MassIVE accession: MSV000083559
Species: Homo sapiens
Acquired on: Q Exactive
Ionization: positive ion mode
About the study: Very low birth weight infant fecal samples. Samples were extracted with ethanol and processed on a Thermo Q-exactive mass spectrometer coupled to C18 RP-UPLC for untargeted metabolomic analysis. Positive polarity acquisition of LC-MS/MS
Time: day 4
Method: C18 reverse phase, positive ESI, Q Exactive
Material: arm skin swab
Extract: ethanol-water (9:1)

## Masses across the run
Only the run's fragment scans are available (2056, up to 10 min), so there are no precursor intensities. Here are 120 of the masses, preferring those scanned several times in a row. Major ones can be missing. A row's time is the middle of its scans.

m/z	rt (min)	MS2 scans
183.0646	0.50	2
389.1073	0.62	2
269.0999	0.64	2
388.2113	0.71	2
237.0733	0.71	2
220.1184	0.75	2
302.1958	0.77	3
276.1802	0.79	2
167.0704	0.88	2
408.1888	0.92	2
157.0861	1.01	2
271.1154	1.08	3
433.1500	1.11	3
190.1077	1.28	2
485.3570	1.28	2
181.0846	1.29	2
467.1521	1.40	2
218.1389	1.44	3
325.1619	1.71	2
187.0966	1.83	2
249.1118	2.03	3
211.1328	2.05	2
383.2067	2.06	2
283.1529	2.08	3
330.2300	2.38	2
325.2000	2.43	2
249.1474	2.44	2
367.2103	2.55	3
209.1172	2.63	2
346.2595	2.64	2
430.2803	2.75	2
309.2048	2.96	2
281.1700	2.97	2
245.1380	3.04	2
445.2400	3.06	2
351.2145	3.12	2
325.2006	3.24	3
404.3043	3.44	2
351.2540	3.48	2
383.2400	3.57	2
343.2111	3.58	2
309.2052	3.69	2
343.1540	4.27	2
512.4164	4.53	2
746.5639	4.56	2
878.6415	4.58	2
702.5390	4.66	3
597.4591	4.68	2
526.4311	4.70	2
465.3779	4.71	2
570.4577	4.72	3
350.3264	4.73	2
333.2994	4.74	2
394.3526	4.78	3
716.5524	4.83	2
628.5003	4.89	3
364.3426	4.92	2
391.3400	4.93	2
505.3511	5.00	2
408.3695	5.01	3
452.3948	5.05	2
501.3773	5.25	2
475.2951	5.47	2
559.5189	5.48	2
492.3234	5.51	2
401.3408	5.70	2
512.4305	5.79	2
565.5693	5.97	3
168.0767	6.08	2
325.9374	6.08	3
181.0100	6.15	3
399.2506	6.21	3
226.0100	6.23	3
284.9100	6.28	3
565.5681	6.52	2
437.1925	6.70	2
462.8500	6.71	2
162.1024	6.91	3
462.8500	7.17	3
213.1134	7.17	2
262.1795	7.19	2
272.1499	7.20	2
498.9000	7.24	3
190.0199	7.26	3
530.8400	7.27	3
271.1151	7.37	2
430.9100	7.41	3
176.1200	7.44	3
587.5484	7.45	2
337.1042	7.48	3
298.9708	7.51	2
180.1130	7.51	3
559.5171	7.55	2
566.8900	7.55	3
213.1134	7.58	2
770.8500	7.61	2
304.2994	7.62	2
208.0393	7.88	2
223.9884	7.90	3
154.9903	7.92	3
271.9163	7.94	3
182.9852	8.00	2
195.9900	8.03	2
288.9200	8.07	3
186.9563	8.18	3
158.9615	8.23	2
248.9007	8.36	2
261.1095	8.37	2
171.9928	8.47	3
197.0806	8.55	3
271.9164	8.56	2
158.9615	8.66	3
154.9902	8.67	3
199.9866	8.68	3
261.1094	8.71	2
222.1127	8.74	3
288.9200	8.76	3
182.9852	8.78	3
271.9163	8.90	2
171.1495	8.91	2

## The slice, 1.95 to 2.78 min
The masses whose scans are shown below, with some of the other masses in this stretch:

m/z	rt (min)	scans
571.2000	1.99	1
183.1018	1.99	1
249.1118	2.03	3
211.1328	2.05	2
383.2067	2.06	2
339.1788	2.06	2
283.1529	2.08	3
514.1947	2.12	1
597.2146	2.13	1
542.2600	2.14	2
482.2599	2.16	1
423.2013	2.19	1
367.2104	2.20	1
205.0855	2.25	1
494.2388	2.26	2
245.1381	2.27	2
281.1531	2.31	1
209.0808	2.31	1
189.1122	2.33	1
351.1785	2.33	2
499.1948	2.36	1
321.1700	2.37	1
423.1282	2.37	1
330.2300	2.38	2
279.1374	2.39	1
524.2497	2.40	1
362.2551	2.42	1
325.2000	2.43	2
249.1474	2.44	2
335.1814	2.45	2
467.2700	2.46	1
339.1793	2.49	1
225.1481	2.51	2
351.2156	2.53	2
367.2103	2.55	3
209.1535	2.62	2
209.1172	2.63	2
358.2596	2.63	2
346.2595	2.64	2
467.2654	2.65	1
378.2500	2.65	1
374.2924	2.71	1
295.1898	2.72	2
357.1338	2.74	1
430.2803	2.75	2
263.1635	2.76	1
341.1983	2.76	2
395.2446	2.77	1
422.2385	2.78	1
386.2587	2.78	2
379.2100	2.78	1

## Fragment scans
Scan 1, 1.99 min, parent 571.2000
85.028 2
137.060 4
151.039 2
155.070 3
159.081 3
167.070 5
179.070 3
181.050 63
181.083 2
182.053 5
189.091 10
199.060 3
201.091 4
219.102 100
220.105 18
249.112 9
Ion formula C26H35O14+; adduct and structure open.
Assigned peaks: 167.070 C9H11O3+ | 181.050 C9H9O4+ | 189.091 C12H13O2+ | 201.091 C13H13O2+ | 219.102 C13H15O3+ | 249.112 C14H17O4+

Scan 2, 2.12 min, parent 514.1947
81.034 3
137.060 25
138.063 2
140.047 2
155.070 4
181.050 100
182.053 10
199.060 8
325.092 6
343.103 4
[M+NH4]+ of C23H28O12; a weak lead is COc1cc(CO)ccc1OC1OC(COC(=O)c2cc(OC)c(O)c(OC)c2)C(O)C(O)C1O or something close to it. Class: Tannins.
Assigned peaks: 137.060 C8H9O2+ | 155.070 C8H11O3+ | 181.050 C9H9O4+ | 199.060 C9H11O5+ | 325.092 C15H17O8+ | 343.103 C15H19O9+

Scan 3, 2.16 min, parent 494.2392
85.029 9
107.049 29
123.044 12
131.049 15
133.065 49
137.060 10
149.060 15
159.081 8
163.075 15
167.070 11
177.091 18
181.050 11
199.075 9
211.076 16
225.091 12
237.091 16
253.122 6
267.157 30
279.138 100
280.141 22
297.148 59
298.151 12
Likely formula C25H32O9 ([M+NH4]+, ion C25H36NO9+).
Assigned peaks: 85.029 C4H5O2+ | 107.049 C7H7O+ | 123.044 C7H7O2+ | 131.049 C9H7O+ | 133.065 C9H9O+ | 137.060 C8H9O2+ | 149.060 C9H9O2+ | 159.081 C11H11O+ | 163.075 C10H11O2+ | 167.070 C9H11O3+ | 177.091 C11H13O2+ | 181.050 C9H9O4+ | 199.075 C13H11O2+ | 211.076 C14H11O2+ | 225.091 C15H13O2+ | 237.091 C16H13O2+ | 253.122 C17H17O2+ | 297.148 C19H21O3+

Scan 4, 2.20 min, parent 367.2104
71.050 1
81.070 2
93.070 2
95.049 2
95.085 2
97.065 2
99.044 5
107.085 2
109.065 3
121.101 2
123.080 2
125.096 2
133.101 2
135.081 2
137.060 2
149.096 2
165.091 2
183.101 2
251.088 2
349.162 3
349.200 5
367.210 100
Likely formula C18H32O6 ([M+Na]+, ion C18H32NaO6+).
Assigned peaks: 71.050 C4H7O+ | 81.070 C6H9+ | 93.070 C7H9+ | 95.049 C6H7O+ | 95.085 C7H11+ | 97.065 C6H9O+ | 99.044 C5H7O2+ | 107.085 C8H11+ | 109.065 C7H9O+ | 133.101 C10H13+ | 135.081 C9H11O+ | 137.060 C8H9O2+ | 149.096 C10H13O+ | 165.091 C10H13O2+ | 183.101 C10H15O3+ | 251.088 C11H16NaO5+ | 349.200 C18H30NaO5+ (H2O lost) | 367.210 precursor

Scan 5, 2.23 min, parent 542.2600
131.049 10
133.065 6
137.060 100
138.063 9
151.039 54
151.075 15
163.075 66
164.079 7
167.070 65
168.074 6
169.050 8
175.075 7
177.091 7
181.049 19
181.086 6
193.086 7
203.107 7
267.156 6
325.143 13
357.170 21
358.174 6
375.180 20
Likely formula C26H36O11 ([M+NH4]+, ion C26H40NO11+). Class: Lignan glycosides.
Assigned peaks: 131.049 C9H7O+ | 133.065 C9H9O+ | 137.060 C8H9O2+ | 151.039 C8H7O3+ | 151.075 C9H11O2+ | 163.075 C10H11O2+ | 167.070 C9H11O3+ | 169.050 C8H9O4+ | 175.075 C11H11O2+ | 177.091 C11H13O2+ | 181.049 C9H9O4+ | 181.086 C10H13O3+ | 193.086 C11H13O3+ | 203.107 C13H15O2+ | 375.180 C21H27O6+

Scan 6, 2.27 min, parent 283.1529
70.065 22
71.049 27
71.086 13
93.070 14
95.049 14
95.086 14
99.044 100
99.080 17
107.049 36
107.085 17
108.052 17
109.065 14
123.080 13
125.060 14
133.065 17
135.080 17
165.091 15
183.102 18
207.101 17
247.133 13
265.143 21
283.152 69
Losses from the precursor: H2O to 265.143, 2 H2O to 247.133. Fragments with one fitting formula: 107.085 C8H11+, 95.086 C7H11+, 93.070 C7H9+, 71.086 C5H11+, 70.065 C4H8N+.

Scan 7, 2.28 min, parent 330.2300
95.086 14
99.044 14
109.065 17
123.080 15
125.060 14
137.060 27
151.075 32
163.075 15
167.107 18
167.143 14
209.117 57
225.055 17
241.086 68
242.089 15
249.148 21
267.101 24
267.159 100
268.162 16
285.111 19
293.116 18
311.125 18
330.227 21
Best ion formula, uncertain: C17H32NO5+. This scan alone may not settle the call.
Assigned peaks: 95.086 C7H11+ | 99.044 C5H7O2+ | 109.065 C7H9O+ | 125.060 C7H9O2+ | 137.060 C8H9O2+ | 151.075 C9H11O2+ | 163.075 C10H11O2+ | 167.107 C10H15O2+ | 167.143 C11H19O+ | 249.148 C15H21O3+ | 267.159 C15H23O4+ | 330.227 precursor
Possible structures for C17H28O5 [M+NH4]+ (probability): Arteether, CCOC1OC2OC3(C)CCC4C(C)CCC(C1C)C24OO3 20% | 7-O-methylkoninginin D, CCCCCCC(O)C1CC(OC)C2=C(O1)C(O)CCC2=O 3% | not listed 77%

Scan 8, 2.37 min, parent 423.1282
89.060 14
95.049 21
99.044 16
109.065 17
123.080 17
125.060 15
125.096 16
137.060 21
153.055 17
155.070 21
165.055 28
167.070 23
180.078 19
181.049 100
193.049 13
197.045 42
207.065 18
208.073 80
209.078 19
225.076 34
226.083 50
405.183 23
Likely formula C20H22O10 ([M+H]+, ion C20H23O10+).
Assigned peaks: 89.060 C4H9O2+ | 95.049 C6H7O+ | 99.044 C5H7O2+ | 109.065 C7H9O+ | 125.060 C7H9O2+ | 137.060 C8H9O2+ | 153.055 C8H9O3+ | 155.070 C8H11O3+ | 165.055 C9H9O3+ | 167.070 C9H11O3+ | 180.078 C10H12O3+• | 181.049 C9H9O4+ | 193.049 C10H9O4+ | 197.045 C9H9O5+ | 207.065 C11H11O4+ | 208.073 C11H12O4+• | 225.076 C11H13O5+ | 226.083 C11H14O5+•
Possible structures for C20H22O10 [M+H]+ (probability): COc1cc(C(=O)C(CO)Oc2c(OC)cc(C(=O)O)cc2OC)cc(OC)c1O 47% | not listed 53%

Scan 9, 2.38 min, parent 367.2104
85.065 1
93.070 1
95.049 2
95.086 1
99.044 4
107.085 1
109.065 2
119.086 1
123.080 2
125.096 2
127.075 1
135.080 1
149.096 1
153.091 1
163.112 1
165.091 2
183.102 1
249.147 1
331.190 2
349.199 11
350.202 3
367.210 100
Best ion formula, uncertain: C18H32NaO6+.
Assigned peaks: 85.065 C5H9O+ | 93.070 C7H9+ | 95.049 C6H7O+ | 95.086 C7H11+ | 99.044 C5H7O2+ | 107.085 C8H11+ | 109.065 C7H9O+ | 119.086 C9H11+ | 127.075 C7H11O2+ | 135.080 C9H11O+ | 149.096 C10H13O+ | 153.091 C9H13O2+ | 163.112 C11H15O+ | 165.091 C10H13O2+ | 183.102 C10H15O3+ | 349.199 C18H30NaO5+ (H2O lost) | 367.210 precursor

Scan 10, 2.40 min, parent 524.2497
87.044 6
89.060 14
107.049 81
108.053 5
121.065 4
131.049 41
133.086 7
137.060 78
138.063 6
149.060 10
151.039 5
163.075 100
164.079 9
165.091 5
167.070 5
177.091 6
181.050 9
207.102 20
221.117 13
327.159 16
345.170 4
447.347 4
Likely formula C26H34O10 ([M+NH4]+, ion C26H38NO10+).
Assigned peaks: 87.044 C4H7O2+ | 89.060 C4H9O2+ | 107.049 C7H7O+ | 121.065 C8H9O+ | 131.049 C9H7O+ | 133.086 C6H13O3+ | 137.060 C8H9O2+ | 149.060 C9H9O2+ | 151.039 C8H7O3+ | 163.075 C10H11O2+ | 165.091 C10H13O2+ | 167.070 C9H11O3+ | 177.091 C11H13O2+ | 181.050 C9H9O4+ | 207.102 C12H15O3+ | 221.117 C13H17O3+ | 327.159 C20H23O4+ | 345.170 C20H25O5+

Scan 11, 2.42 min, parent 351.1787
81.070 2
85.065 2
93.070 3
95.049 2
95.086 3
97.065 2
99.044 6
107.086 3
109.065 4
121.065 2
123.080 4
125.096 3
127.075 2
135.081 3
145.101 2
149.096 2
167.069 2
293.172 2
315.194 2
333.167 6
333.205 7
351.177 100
Likely formula C17H28O6 ([M+Na]+, ion C17H28NaO6+). This scan alone may not settle the call.
Assigned peaks: 81.070 C6H9+ | 85.065 C5H9O+ | 93.070 C7H9+ | 95.049 C6H7O+ | 95.086 C7H11+ | 97.065 C6H9O+ | 99.044 C5H7O2+ | 107.086 C8H11+ | 109.065 C7H9O+ | 121.065 C8H9O+ | 127.075 C7H11O2+ | 135.081 C9H11O+ | 145.101 C11H13+ | 149.096 C10H13O+ | 293.172 C15H26NaO4+ (C2H2O2 lost) | 333.167 C17H26NaO5+ (H2O lost) | 351.177 precursor

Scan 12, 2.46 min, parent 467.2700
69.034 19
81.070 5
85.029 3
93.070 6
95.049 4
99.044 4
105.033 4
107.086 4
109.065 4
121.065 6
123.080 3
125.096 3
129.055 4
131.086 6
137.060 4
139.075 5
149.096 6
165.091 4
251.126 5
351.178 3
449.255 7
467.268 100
Fragments with one fitting formula: 131.086 C10H11+, 107.086 C8H11+, 93.070 C7H9+, 85.029 C4H5O2+, 81.070 C6H9+.

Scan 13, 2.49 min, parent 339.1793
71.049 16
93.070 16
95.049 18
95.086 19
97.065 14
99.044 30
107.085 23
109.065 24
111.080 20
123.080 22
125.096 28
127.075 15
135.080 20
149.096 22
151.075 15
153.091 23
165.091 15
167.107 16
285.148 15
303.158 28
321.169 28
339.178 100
Ion formula C18H27O6+; adduct and structure open. This scan alone may not settle the call.
Assigned peaks: 71.049 C4H7O+ | 93.070 C7H9+ | 95.049 C6H7O+ | 95.086 C7H11+ | 97.065 C6H9O+ | 99.044 C5H7O2+ | 107.085 C8H11+ | 109.065 C7H9O+ | 111.080 C7H11O+ | 127.075 C7H11O2+ | 135.080 C9H11O+ | 149.096 C10H13O+ | 151.075 C9H11O2+ | 153.091 C9H13O2+ | 165.091 C10H13O2+ | 167.107 C10H15O2+ | 285.148 C18H21O3+ (3 H2O lost) | 303.158 C18H23O4+ (2 H2O lost) | 321.169 C18H25O5+ (H2O lost) | 339.178 precursor

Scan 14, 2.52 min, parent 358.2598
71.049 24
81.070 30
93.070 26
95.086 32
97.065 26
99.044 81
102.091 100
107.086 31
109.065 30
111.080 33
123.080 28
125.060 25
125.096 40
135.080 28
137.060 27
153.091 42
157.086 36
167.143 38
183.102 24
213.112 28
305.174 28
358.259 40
Best ion formula, uncertain: C19H36NO5+. This scan alone may not settle the call.
Assigned peaks: 71.049 C4H7O+ | 81.070 C6H9+ | 93.070 C7H9+ | 95.086 C7H11+ | 97.065 C6H9O+ | 99.044 C5H7O2+ | 102.091 C5H12NO+ | 107.086 C8H11+ | 109.065 C7H9O+ | 111.080 C7H11O+ | 125.060 C7H9O2+ | 135.080 C9H11O+ | 137.060 C8H9O2+ | 153.091 C9H13O2+ | 157.086 C8H13O3+ | 167.143 C11H19O+ | 183.102 C10H15O3+ | 213.112 C11H17O4+ | 358.259 precursor

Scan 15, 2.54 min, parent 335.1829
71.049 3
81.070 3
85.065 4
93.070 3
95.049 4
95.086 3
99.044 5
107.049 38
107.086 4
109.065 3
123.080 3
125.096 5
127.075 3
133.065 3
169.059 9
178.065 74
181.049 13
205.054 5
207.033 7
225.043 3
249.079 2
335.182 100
Ion formula C17H28NaO5+; adduct and structure open. This scan alone may not settle the call.

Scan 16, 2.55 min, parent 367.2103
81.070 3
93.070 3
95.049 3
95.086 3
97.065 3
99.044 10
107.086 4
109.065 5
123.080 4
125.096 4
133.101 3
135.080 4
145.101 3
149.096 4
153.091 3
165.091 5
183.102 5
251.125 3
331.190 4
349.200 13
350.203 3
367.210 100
Ion formula C20H31O6+; adduct and structure open. This scan alone may not settle the call.
Assigned peaks: 81.070 C6H9+ | 93.070 C7H9+ | 95.049 C6H7O+ | 95.086 C7H11+ | 97.065 C6H9O+ | 99.044 C5H7O2+ | 107.086 C8H11+ | 109.065 C7H9O+ | 133.101 C10H13+ | 135.080 C9H11O+ | 145.101 C11H13+ | 149.096 C10H13O+ | 153.091 C9H13O2+ | 165.091 C10H13O2+ | 183.102 C10H15O3+ | 331.190 C20H27O4+ (2 H2O lost) | 349.200 C20H29O5+ (H2O lost) | 367.210 precursor

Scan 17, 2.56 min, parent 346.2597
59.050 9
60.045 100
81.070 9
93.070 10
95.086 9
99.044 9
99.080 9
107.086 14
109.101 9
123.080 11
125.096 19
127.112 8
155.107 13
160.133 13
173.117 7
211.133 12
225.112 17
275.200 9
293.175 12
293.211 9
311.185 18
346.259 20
Best ion formula, uncertain: C18H36NO5+. This scan alone may not settle the call.
Assigned peaks: 59.050 C3H7O+ | 81.070 C6H9+ | 93.070 C7H9+ | 95.086 C7H11+ | 99.044 C5H7O2+ | 99.080 C6H11O+ | 107.086 C8H11+ | 109.101 C8H13+ | 127.112 C8H15O+ | 155.107 C9H15O2+ | 160.133 C8H18NO2+ | 173.117 C9H17O3+ | 275.200 C18H27O2+ | 293.211 C18H29O3+ (2 H2O + NH3 lost) | 346.259 precursor

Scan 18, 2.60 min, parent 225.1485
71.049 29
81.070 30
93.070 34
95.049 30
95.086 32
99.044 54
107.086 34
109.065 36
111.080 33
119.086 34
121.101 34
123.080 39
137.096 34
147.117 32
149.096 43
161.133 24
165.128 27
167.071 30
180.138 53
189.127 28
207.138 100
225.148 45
Likely formula C13H20O3 ([M+H]+, ion C13H21O3+).
Assigned peaks: 71.049 C4H7O+ | 81.070 C6H9+ | 93.070 C7H9+ | 95.049 C6H7O+ | 95.086 C7H11+ | 99.044 C5H7O2+ | 107.086 C8H11+ | 109.065 C7H9O+ | 111.080 C7H11O+ | 119.086 C9H11+ | 137.096 C9H13O+ (C4H8O2 lost) | 147.117 C11H15+ (C2H6O3 lost) | 149.096 C10H13O+ (C3H8O2 lost) | 161.133 C12H17+ (CH2O2 + H2O lost) | 165.128 C11H17O+ (C2H4O2 lost) | 167.071 C9H11O3+ (C4H10 lost) | 189.127 C13H17O+ (2 H2O lost) | 207.138 C13H19O2+ (H2O lost) | 225.148 precursor

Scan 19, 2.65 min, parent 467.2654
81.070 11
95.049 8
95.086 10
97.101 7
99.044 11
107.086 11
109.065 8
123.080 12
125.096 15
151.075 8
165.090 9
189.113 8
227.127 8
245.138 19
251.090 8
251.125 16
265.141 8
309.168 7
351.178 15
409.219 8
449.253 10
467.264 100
Losses from the precursor: H2O to 449.253. Fragments with one fitting formula: 107.086 C8H11+, 97.101 C7H13+, 95.086 C7H11+, 81.070 C6H9+.

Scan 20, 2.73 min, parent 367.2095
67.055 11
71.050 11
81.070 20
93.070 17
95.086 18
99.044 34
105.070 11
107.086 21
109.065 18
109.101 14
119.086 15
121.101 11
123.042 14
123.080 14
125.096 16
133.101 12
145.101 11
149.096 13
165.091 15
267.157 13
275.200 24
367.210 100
Likely formula C20H30O6 ([M+H]+, ion C20H31O6+). This scan alone may not settle the call.
Assigned peaks: 67.055 C5H7+ | 71.050 C4H7O+ | 81.070 C6H9+ | 93.070 C7H9+ | 95.086 C7H11+ | 99.044 C5H7O2+ | 105.070 C8H9+ | 107.086 C8H11+ | 109.065 C7H9O+ | 109.101 C8H13+ | 119.086 C9H11+ | 133.101 C10H13+ | 145.101 C11H13+ | 149.096 C10H13O+ | 165.091 C10H13O2+ | 275.200 C18H27O2+ (C2H4O4 lost) | 367.210 precursor

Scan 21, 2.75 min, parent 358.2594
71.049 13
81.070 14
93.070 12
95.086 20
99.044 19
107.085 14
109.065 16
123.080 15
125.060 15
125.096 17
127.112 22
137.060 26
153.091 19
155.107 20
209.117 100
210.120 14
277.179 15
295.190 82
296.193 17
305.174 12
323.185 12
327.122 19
Best ion formula, uncertain: C19H36NO5+.
Assigned peaks: 71.049 C4H7O+ | 81.070 C6H9+ | 93.070 C7H9+ | 95.086 C7H11+ | 99.044 C5H7O2+ | 107.085 C8H11+ | 109.065 C7H9O+ | 125.060 C7H9O2+ | 127.112 C8H15O+ | 137.060 C8H9O2+ | 153.091 C9H13O2+ | 155.107 C9H15O2+ | 277.179 C17H25O3+ | 295.190 C17H27O4+

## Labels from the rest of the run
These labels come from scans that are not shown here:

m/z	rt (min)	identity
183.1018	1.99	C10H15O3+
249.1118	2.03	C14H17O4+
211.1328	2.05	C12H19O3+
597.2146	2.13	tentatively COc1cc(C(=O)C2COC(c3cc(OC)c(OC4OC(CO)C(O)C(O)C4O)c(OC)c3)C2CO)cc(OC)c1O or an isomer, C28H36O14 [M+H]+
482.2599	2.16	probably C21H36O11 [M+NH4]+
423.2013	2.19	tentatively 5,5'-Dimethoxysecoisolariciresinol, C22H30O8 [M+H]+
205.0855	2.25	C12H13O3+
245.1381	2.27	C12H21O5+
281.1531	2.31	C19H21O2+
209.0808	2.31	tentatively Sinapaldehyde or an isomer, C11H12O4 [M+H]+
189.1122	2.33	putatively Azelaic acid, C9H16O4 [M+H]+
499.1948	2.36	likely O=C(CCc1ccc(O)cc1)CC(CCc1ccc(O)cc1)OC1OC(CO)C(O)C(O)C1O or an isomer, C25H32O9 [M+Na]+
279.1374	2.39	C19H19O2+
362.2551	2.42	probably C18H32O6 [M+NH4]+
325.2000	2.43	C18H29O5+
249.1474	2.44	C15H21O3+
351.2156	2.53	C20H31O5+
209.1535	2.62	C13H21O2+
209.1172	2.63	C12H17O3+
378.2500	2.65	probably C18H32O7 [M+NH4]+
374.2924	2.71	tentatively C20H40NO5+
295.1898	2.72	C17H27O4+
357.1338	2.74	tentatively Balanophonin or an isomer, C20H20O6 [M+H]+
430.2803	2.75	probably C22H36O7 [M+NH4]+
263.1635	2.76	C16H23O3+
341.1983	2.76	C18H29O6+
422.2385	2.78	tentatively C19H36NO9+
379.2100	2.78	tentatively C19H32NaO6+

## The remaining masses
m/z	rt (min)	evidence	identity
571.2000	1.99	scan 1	C26H35O14+
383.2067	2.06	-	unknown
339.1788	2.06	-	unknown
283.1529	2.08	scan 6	unknown
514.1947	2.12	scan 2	tentatively COc1cc(CO)ccc1OC1OC(COC(=O)c2cc(OC)c(O)c(OC)c2)C(O)C(O)C1O or an isomer, C23H28O12 [M+NH4]+
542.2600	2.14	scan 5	probably C26H36O11 [M+NH4]+
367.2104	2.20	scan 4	probably C18H32O6 [M+Na]+
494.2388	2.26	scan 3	probably C25H32O9 [M+NH4]+
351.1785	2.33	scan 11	probably C17H28O6 [M+Na]+
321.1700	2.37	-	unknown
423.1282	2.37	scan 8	probably C20H22O10 [M+H]+
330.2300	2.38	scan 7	tentatively C17H32NO5+
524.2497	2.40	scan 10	probably C26H34O10 [M+NH4]+
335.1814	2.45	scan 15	probably C17H28NaO5+
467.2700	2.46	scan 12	unknown
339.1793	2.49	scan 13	probably C18H27O6+
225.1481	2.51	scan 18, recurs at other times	probably C13H20O3 [M+H]+ (perhaps background, or a peak's tail)
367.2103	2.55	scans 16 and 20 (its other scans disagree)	probably C20H30O6 [M+H]+
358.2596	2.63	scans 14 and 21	tentatively C19H36NO5+
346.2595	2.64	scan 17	tentatively C18H36NO5+
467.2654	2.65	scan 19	unknown
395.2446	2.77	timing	probably [M+H-H2O]+ of the molecule that gives 430.2803 (C22H36O7)
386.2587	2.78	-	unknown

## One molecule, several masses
- At 2.75 min, 2 masses probably come from one molecule, C22H36O7: 430.2803 [M+NH4]+ and 395.2446 [M+H-H2O]+.